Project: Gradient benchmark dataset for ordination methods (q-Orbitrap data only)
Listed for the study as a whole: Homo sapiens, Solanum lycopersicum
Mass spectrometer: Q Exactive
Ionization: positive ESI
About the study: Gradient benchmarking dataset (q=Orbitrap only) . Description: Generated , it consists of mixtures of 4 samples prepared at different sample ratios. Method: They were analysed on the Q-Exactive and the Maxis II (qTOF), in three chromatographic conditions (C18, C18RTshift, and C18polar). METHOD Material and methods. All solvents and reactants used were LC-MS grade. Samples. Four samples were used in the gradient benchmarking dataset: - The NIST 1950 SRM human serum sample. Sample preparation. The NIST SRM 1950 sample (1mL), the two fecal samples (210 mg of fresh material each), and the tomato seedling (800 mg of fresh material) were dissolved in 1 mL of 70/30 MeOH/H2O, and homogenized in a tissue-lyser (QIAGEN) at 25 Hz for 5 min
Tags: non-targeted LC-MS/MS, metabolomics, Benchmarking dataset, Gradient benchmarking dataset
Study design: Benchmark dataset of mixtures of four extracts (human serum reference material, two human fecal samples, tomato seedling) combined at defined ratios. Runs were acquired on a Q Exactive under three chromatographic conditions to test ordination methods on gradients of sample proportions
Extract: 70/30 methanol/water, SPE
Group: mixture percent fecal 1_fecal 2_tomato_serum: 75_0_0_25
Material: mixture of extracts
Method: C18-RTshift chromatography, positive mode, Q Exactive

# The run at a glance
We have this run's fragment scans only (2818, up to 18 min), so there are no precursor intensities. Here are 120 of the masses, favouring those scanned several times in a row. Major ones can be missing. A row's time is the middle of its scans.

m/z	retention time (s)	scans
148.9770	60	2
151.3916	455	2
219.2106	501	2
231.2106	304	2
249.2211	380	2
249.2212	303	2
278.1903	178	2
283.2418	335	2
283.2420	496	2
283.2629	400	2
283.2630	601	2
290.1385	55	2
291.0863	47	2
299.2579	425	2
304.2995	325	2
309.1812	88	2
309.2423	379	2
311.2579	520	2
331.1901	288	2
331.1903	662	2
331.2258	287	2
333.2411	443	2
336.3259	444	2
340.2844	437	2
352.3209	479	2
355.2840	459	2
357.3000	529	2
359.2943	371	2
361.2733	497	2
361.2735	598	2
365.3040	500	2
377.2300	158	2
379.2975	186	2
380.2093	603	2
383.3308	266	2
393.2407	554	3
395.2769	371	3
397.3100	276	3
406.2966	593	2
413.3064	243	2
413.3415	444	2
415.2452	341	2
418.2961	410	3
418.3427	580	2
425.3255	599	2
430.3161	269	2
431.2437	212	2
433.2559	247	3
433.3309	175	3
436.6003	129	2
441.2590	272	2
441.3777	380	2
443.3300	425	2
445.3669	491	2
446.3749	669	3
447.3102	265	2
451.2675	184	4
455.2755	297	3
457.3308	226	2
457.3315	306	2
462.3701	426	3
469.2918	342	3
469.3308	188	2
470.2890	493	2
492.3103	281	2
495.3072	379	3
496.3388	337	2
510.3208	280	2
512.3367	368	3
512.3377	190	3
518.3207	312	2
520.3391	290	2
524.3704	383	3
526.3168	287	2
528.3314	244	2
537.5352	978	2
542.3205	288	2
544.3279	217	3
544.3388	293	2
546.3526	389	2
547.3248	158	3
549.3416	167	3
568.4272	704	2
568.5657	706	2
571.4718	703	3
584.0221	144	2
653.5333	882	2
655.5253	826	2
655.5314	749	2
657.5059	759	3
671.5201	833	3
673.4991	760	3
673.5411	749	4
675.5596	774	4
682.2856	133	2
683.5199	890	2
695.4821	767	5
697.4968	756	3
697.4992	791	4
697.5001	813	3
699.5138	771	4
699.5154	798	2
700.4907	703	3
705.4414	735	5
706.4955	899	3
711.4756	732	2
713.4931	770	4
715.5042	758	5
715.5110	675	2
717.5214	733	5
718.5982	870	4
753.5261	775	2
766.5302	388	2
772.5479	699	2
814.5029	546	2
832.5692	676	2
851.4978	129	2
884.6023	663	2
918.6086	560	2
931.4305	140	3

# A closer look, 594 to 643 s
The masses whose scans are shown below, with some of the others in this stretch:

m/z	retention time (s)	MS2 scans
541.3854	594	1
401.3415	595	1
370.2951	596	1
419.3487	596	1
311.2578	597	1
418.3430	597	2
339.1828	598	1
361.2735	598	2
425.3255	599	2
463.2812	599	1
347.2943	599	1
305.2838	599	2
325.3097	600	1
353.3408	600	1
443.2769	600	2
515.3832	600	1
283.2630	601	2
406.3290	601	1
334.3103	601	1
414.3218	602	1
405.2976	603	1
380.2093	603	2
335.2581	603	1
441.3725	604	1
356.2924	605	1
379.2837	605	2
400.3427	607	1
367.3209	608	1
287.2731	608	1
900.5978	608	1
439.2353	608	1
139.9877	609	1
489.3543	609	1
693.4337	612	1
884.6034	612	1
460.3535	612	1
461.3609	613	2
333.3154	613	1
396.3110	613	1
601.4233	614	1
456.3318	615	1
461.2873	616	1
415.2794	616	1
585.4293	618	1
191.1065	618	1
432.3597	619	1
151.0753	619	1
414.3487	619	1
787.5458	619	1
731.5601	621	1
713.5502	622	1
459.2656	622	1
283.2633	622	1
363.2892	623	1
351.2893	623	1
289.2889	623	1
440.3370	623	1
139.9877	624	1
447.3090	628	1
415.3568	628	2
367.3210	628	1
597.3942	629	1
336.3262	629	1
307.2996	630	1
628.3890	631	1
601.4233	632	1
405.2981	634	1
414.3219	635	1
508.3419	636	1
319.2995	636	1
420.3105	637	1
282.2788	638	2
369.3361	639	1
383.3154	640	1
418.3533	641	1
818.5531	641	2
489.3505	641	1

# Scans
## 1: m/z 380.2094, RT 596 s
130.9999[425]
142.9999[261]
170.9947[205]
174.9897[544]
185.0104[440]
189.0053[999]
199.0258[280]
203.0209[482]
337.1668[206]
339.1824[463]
Likely metal adduct ion. (p = 0.87)

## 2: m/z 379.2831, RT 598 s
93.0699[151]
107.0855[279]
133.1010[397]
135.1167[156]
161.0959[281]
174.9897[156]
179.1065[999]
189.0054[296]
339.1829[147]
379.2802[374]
Fragments with one fitting formula: 107.0855 C8H11+, 93.0699 C7H9+.

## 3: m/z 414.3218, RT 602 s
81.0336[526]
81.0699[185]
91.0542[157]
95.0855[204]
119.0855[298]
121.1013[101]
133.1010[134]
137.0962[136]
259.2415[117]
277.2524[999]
C23H44NO5+; most likely C23H40O5 as [M+NH4]+. No structure assigned. (p = 0.78).
Fragment ions:
  277.2524 = C19H33O+
  137.0962 = C9H13O+
  119.0855 = C9H11+
  95.0855 = C7H11+
  91.0542 = C7H7+
  81.0699 = C6H9+
  81.0336 = C5H5O+

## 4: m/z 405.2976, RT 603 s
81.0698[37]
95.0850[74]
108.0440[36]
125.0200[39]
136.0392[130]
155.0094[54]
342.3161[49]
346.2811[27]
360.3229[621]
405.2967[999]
Ion formula C23H42NaO4+; adduct and structure open. This ion alone may not settle the call.

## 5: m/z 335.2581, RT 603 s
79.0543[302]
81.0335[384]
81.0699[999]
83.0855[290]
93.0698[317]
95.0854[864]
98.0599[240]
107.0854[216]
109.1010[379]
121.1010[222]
Ion formula probably C21H35O3+. (p = 0.88).
Fragment ions:
  109.1010 = C8H13+
  107.0854 = C8H11+
  95.0854 = C7H11+
  93.0698 = C7H9+
  83.0855 = C6H11+
  81.0699 = C6H9+
  81.0335 = C5H5O+
  79.0543 = C6H7+

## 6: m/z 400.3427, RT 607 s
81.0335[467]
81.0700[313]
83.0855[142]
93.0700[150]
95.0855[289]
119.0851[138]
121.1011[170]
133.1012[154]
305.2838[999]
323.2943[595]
C23H46NO4+; most likely C23H42O4 as [M+NH4]+. No structure assigned. This scan alone may not settle the call. (p = 0.75).
Fragment ions:
  323.2943 = C21H39O2+
  305.2838 = C21H37O+
  119.0851 = C9H11+
  95.0855 = C7H11+
  93.0700 = C7H9+
  83.0855 = C6H11+
  81.0700 = C6H9+
  81.0335 = C5H5O+

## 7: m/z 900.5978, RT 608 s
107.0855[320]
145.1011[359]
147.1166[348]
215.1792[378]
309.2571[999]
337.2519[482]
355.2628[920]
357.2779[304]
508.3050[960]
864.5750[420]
Neutral losses: 2 H2O to 864.5750. Fragments with one fitting formula: 147.1166 C11H15+, 145.1011 C11H13+, 107.0855 C8H11+.

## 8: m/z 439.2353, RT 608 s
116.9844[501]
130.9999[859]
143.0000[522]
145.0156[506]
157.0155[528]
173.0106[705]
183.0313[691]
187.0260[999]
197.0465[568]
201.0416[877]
Unknown.

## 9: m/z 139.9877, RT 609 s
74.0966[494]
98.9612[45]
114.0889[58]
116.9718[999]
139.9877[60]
Likely inorganic or metal-containing ion. (p = 0.80)

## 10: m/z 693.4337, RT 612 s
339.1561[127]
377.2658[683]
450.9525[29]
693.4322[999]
Candidate ion formulas, none certain: C40H62NaO8+, score 0.22.

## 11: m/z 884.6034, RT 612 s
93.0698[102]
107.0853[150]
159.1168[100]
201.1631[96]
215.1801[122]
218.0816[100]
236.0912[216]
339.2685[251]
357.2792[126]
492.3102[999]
Fragments with one fitting formula: 159.1168 C12H15+, 107.0853 C8H11+, 93.0698 C7H9+.

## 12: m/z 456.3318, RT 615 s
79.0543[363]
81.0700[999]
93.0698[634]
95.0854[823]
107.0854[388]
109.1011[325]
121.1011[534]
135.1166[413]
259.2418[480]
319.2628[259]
Ion formula C25H46NO6+; adduct and structure open. (p = 0.98).
Fragment ions:
  319.2628 = C21H35O2+
  259.2418 = C19H31+
  109.1011 = C8H13+
  107.0854 = C8H11+
  95.0854 = C7H11+
  93.0698 = C7H9+
  81.0700 = C6H9+
  79.0543 = C6H7+

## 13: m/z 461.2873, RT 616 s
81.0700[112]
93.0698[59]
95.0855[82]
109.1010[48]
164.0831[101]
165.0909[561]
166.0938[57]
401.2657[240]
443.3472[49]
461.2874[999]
C25H42NaO6+; most likely C25H42O6 as [M+Na]+. No structure assigned. This ion alone may not settle the call. (p = 0.91).
Fragment ions:
  461.2874 = precursor
  401.2657 = C23H38NaO4+
  165.0909 = C10H13O2+
  164.0831 = C10H12O2+•
  109.1010 = C8H13+
  95.0855 = C7H11+
  93.0698 = C7H9+
  81.0700 = C6H9+

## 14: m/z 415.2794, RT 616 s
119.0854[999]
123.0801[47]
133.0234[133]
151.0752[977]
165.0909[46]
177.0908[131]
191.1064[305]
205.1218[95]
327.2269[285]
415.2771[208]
Fragments with one fitting formula: 119.0854 C9H11+. Candidate ion formulas, none certain: C21H39N2O6+, score 0.25.

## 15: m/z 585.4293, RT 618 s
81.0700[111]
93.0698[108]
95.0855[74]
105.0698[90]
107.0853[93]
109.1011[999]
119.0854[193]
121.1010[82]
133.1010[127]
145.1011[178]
[M+H]+ of C40H56O3. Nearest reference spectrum Antheraxanthin, CC(C=CC=C(C)C=CC1=C(C)CC(O)CC1(C)C)=CC=CC=C(C)C=CC=C(C)C=CC12OC1(C)CC(O)CC2(C)C; the fit is partial, so an isomer is as likely. (Prenol lipids).
Fragment ions:
  145.1011 = C11H13+
  119.0854 = C9H11+
  109.1011 = C8H13+
  107.0853 = C8H11+
  105.0698 = C8H9+
  95.0855 = C7H11+
  93.0698 = C7H9+

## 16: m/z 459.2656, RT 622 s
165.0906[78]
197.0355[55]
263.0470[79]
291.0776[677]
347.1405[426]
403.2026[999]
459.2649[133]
Ion formula probably C27H40O4P+. (p = 0.54).
Fragment ions:
  459.2649 = precursor
  403.2026 = C23H32O4P+
  347.1405 = C19H24O4P+
  291.0776 = C15H16O4P+
  263.0470 = C13H12O4P+
  197.0355 = C9H10O3P+

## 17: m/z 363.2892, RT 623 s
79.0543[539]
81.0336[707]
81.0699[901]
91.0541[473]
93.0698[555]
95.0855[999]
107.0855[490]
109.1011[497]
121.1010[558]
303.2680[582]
Ion formula C23H39O3+; adduct and structure open. This scan alone may not settle the call. (p = 0.90).
Fragment ions:
  303.2680 = C21H35O+
  109.1011 = C8H13+
  107.0855 = C8H11+
  95.0855 = C7H11+
  93.0698 = C7H9+
  91.0541 = C7H7+
  81.0699 = C6H9+
  81.0336 = C5H5O+
  79.0543 = C6H7+

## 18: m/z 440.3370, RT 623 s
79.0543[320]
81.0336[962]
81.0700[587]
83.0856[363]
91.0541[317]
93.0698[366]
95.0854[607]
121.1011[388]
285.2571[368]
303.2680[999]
C25H46NO5+; most likely C25H42O5 as [M+NH4]+. No structure assigned. (p = 0.98). Likely class: Fatty Acyls.
Fragment ions:
  303.2680 = C21H35O+
  95.0854 = C7H11+
  93.0698 = C7H9+
  91.0541 = C7H7+
  83.0856 = C6H11+
  81.0700 = C6H9+
  81.0336 = C5H5O+
  79.0543 = C6H7+

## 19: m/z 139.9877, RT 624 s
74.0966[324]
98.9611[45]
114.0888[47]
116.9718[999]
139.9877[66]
Likely inorganic or metal-containing ion. (p = 0.80)

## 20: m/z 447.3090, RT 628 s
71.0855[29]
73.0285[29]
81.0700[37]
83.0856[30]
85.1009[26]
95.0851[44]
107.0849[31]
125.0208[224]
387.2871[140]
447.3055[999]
Neutral losses: C2H4O2 to 387.2871. Fragments with one fitting formula: 107.0849 C8H11+, 95.0851 C7H11+, 85.1009 C6H13+, 83.0856 C6H11+, 81.0700 C6H9+, 73.0285 C3H5O2+, 71.0855 C5H11+.

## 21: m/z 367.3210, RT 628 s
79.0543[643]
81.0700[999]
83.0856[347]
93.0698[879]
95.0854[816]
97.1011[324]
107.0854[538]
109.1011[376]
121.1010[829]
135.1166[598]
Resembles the [M+H-H2O]+ spectrum of Avocadene 1-acetate (C=CCCCCCCCCCCCC(O)CC(O)COC(C)=O, m/z 311.2581); the precursor differs by +C4H8. (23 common, 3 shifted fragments) Ion formula C23H43O3+. Suggests C4H8 more (longer chain). The scaffold is a hypothesis.
Fragment ions:
  109.1011 = C8H13+
  107.0854 = C8H11+
  97.1011 = C7H13+
  95.0854 = C7H11+
  93.0698 = C7H9+
  83.0856 = C6H11+
  81.0700 = C6H9+
  79.0543 = C6H7+

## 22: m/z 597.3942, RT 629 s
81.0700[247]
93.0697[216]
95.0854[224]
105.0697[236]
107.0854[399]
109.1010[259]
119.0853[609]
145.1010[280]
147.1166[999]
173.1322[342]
Ion formula C40H53O4+; adduct and structure open. (p = 1.00). Likely class: Prenol lipids.
Fragment ions:
  173.1322 = C13H17+
  147.1166 = C11H15+
  145.1010 = C11H13+
  119.0853 = C9H11+
  109.1010 = C8H13+
  107.0854 = C8H11+
  105.0697 = C8H9+
  95.0854 = C7H11+
  93.0697 = C7H9+
  81.0700 = C6H9+

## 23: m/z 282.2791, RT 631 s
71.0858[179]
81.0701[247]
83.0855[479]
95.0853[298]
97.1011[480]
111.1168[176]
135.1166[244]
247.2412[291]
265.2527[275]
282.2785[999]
A weak lead: FA 18:1 amide, C18H35NO, [M+H]+. (p = 0.52).
Fragment ions:
  282.2785 = precursor
  265.2527 = C18H33O+
  247.2412 = C18H31+
  111.1168 = C8H15+
  97.1011 = C7H13+
  95.0853 = C7H11+
  83.0855 = C6H11+
  81.0701 = C6H9+
  71.0858 = C5H11+

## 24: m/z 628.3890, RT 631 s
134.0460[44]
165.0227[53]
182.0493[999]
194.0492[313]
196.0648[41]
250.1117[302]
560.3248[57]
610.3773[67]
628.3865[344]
Candidate ion formulas, none certain: C33H60NO6P2+, score 0.89. The first would be C33H59NO6P2 as [M+H]+. Under C33H60NO6P2+: assigned product ions: 610.3773 C33H58NO5P2+, 560.3248 C28H52NO6P2+.

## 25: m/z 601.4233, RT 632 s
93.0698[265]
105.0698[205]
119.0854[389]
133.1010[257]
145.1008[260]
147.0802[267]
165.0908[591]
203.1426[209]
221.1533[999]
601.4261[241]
Ion formula C40H57O4+; adduct and structure open. (p = 1.00). Likely class: Prenol lipids.
Fragment ions:
  601.4261 = precursor
  221.1533 = C14H21O2+
  203.1426 = C14H19O+
  165.0908 = C10H13O2+
  147.0802 = C10H11O+
  145.1008 = C11H13+
  119.0854 = C9H11+
  105.0698 = C8H9+
  93.0698 = C7H9+

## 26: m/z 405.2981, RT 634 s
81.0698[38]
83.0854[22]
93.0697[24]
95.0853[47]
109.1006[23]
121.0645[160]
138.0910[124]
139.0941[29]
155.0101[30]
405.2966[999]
C23H42NaO4+; most likely C23H42O4 as [M+Na]+. No structure assigned. This ion alone may not settle the call. (p = 0.75).
Fragment ions:
  405.2966 = precursor
  121.0645 = C8H9O+
  109.1006 = C8H13+
  95.0853 = C7H11+
  93.0697 = C7H9+
  83.0854 = C6H11+
  81.0698 = C6H9+

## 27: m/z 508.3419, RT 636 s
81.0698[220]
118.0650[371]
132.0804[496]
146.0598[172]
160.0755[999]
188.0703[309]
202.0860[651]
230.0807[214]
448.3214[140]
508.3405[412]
Ion formula probably C32H46NO4+. (p = 0.69).
Fragment ions:
  508.3405 = precursor
  448.3214 = C30H42NO2+
  230.0807 = C13H12NO3+
  202.0860 = C12H12NO2+
  188.0703 = C11H10NO2+
  160.0755 = C10H10NO+
  146.0598 = C9H8NO+
  132.0804 = C9H10N+
  118.0650 = C8H8N+
  81.0698 = C6H9+

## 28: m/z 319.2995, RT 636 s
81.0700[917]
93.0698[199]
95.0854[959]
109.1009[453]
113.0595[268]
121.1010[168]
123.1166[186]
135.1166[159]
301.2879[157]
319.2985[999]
C22H39O+; most likely C22H40O2 as [M+H-H2O]+. No structure assigned. (p = 0.80). Likely class: Fatty Acyls.
Fragment ions:
  319.2985 = precursor
  301.2879 = C22H37+
  109.1009 = C8H13+
  95.0854 = C7H11+
  93.0698 = C7H9+
  81.0700 = C6H9+

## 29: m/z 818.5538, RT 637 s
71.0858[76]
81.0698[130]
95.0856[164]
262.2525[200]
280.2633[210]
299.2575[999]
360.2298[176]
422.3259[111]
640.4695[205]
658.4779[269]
Fragments with one fitting formula: 95.0856 C7H11+, 81.0698 C6H9+, 71.0858 C5H11+.

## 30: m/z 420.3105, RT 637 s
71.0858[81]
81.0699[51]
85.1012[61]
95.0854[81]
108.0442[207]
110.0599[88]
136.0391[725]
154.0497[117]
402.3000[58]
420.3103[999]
Ion formula C25H42NO4+; adduct and structure open. (p = 1.00). Likely class: Benzene and substituted derivatives.
Fragment ions:
  420.3103 = precursor
  402.3000 = C25H40NO3+
  154.0497 = C7H8NO3+
  136.0391 = C7H6NO2+
  110.0599 = C6H8NO+
  108.0442 = C6H6NO+
  95.0854 = C7H11+
  85.1012 = C6H13+
  81.0699 = C6H9+
  71.0858 = C5H11+

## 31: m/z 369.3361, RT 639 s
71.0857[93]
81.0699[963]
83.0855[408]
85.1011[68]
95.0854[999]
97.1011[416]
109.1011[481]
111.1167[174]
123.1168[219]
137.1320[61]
Ion formula C23H45O3+; adduct and structure open. (p = 1.00).
Fragment ions:
  137.1320 = C10H17+
  111.1167 = C8H15+
  109.1011 = C8H13+
  97.1011 = C7H13+
  95.0854 = C7H11+
  85.1011 = C6H13+
  83.0855 = C6H11+
  81.0699 = C6H9+
  71.0857 = C5H11+

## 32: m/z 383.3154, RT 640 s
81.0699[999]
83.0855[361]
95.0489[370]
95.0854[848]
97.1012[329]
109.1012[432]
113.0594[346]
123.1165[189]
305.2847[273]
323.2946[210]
C23H43O4+; most likely C23H42O4 as [M+H]+. No structure assigned. (p = 0.71).
Fragment ions:
  323.2946 = C21H39O2+
  305.2847 = C21H37O+
  113.0594 = C6H9O2+
  109.1012 = C8H13+
  97.1012 = C7H13+
  95.0854 = C7H11+
  95.0489 = C6H7O+
  83.0855 = C6H11+
  81.0699 = C6H9+
Candidates for C23H42O4 [M+H]+, with the chance of each:
  0.11 [(E)-2-hydroxy-4-oxohenicos-5-enyl] acetate, CCCCCCCCCCCCCCCC=CC(=O)CC(O)COC(C)=O
  0.89 none of these

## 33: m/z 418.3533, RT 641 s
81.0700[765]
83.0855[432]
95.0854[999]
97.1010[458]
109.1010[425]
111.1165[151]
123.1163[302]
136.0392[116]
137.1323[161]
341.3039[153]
Candidate ion formulas, none certain: C23H48NO5+, score 0.64; C24H52NS2+, score 0.36. Under C23H48NO5+: fragment formulas: 341.3039 C21H41O3+, 137.1323 C10H17+, 111.1165 C8H15+, 109.1010 C8H13+, 97.1010 C7H13+, 95.0854 C7H11+, 83.0855 C6H11+, 81.0700 C6H9+.

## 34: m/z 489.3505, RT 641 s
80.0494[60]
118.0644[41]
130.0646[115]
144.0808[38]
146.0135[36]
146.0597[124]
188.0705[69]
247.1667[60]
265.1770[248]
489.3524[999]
Fragments with one fitting formula: 144.0808 C10H10N+, 130.0646 C9H8N+, 80.0494 C5H6N+.

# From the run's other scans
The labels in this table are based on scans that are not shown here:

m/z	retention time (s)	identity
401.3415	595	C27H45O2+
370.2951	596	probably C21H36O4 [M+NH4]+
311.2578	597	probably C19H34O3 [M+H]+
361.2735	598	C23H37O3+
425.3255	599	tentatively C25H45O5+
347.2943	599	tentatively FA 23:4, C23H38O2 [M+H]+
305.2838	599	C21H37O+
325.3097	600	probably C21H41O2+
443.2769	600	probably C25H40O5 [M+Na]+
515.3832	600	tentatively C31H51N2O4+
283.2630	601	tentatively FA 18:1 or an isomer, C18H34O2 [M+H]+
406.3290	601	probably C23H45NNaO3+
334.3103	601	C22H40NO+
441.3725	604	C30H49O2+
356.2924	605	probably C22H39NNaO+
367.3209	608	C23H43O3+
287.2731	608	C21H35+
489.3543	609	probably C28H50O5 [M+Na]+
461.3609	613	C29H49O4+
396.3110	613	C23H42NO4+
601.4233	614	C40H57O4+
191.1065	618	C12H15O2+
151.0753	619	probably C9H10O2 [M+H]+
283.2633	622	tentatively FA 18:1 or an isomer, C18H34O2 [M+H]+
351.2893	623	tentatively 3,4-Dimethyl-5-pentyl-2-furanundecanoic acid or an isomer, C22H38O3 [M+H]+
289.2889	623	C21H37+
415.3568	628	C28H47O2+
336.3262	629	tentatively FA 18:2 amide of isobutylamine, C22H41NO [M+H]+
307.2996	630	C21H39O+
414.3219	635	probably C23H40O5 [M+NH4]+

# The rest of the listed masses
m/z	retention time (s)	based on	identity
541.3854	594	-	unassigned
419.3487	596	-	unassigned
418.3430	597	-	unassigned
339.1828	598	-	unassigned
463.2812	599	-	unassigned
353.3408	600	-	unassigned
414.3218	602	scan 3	probably C23H40O5 [M+NH4]+
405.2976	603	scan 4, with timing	probably [M+Na]+ of the molecule that gives 400.3427 (C23H42O4)
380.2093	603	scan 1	probably a metal adduct ion
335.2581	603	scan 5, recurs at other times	tentatively C21H35O3+ (perhaps background, or a peak's tail)
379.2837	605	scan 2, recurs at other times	unassigned (perhaps background, or a peak's tail)
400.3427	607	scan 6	probably C23H42O4 [M+NH4]+
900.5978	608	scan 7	unassigned
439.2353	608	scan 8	unassigned
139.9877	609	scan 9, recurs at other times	probably an inorganic or metal-containing ion (perhaps background, or a peak's tail)
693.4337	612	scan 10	unassigned
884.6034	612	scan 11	unassigned
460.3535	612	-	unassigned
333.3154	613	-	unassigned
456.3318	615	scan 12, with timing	probably [M+NH4]+ of the molecule that gives 461.2873 (C25H42O6)
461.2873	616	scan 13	probably C25H42O6 [M+Na]+
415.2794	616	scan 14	unassigned
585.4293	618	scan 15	tentatively Antheraxanthin or an isomer, C40H56O3 [M+H]+
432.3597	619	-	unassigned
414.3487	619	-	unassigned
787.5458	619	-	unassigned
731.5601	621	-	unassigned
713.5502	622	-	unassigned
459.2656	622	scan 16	tentatively C27H40O4P+
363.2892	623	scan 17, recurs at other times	probably C23H39O3+ (perhaps background, or a peak's tail)
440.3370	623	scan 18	probably C25H42O5 [M+NH4]+
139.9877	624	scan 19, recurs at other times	probably an inorganic or metal-containing ion (perhaps background, or a peak's tail)
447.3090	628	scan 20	unassigned
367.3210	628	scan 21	C23H43O3+
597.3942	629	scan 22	C40H53O4+
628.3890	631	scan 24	unassigned
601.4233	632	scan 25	C40H57O4+
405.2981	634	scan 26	probably C23H42O4 [M+Na]+
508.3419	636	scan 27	tentatively C32H46NO4+
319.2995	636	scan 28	probably C22H40O2 [M+H-H2O]+
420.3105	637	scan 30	C25H42NO4+
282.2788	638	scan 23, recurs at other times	tentatively FA 18:1 amide, C18H35NO [M+H]+, usually a lab contaminant (perhaps background, or a peak's tail)
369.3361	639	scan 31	C23H45O3+
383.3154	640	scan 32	probably C23H42O4 [M+H]+
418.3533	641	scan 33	unassigned
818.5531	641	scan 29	unassigned
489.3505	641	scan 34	unassigned

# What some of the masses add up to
- At 607 s, 2 masses probably come from one molecule, C23H42O4: 400.3427 [M+NH4]+ and 405.2976 [M+Na]+.
- At 616 s, 2 masses probably come from one molecule, C25H42O6: 461.2873 [M+Na]+ and 456.3318 [M+NH4]+.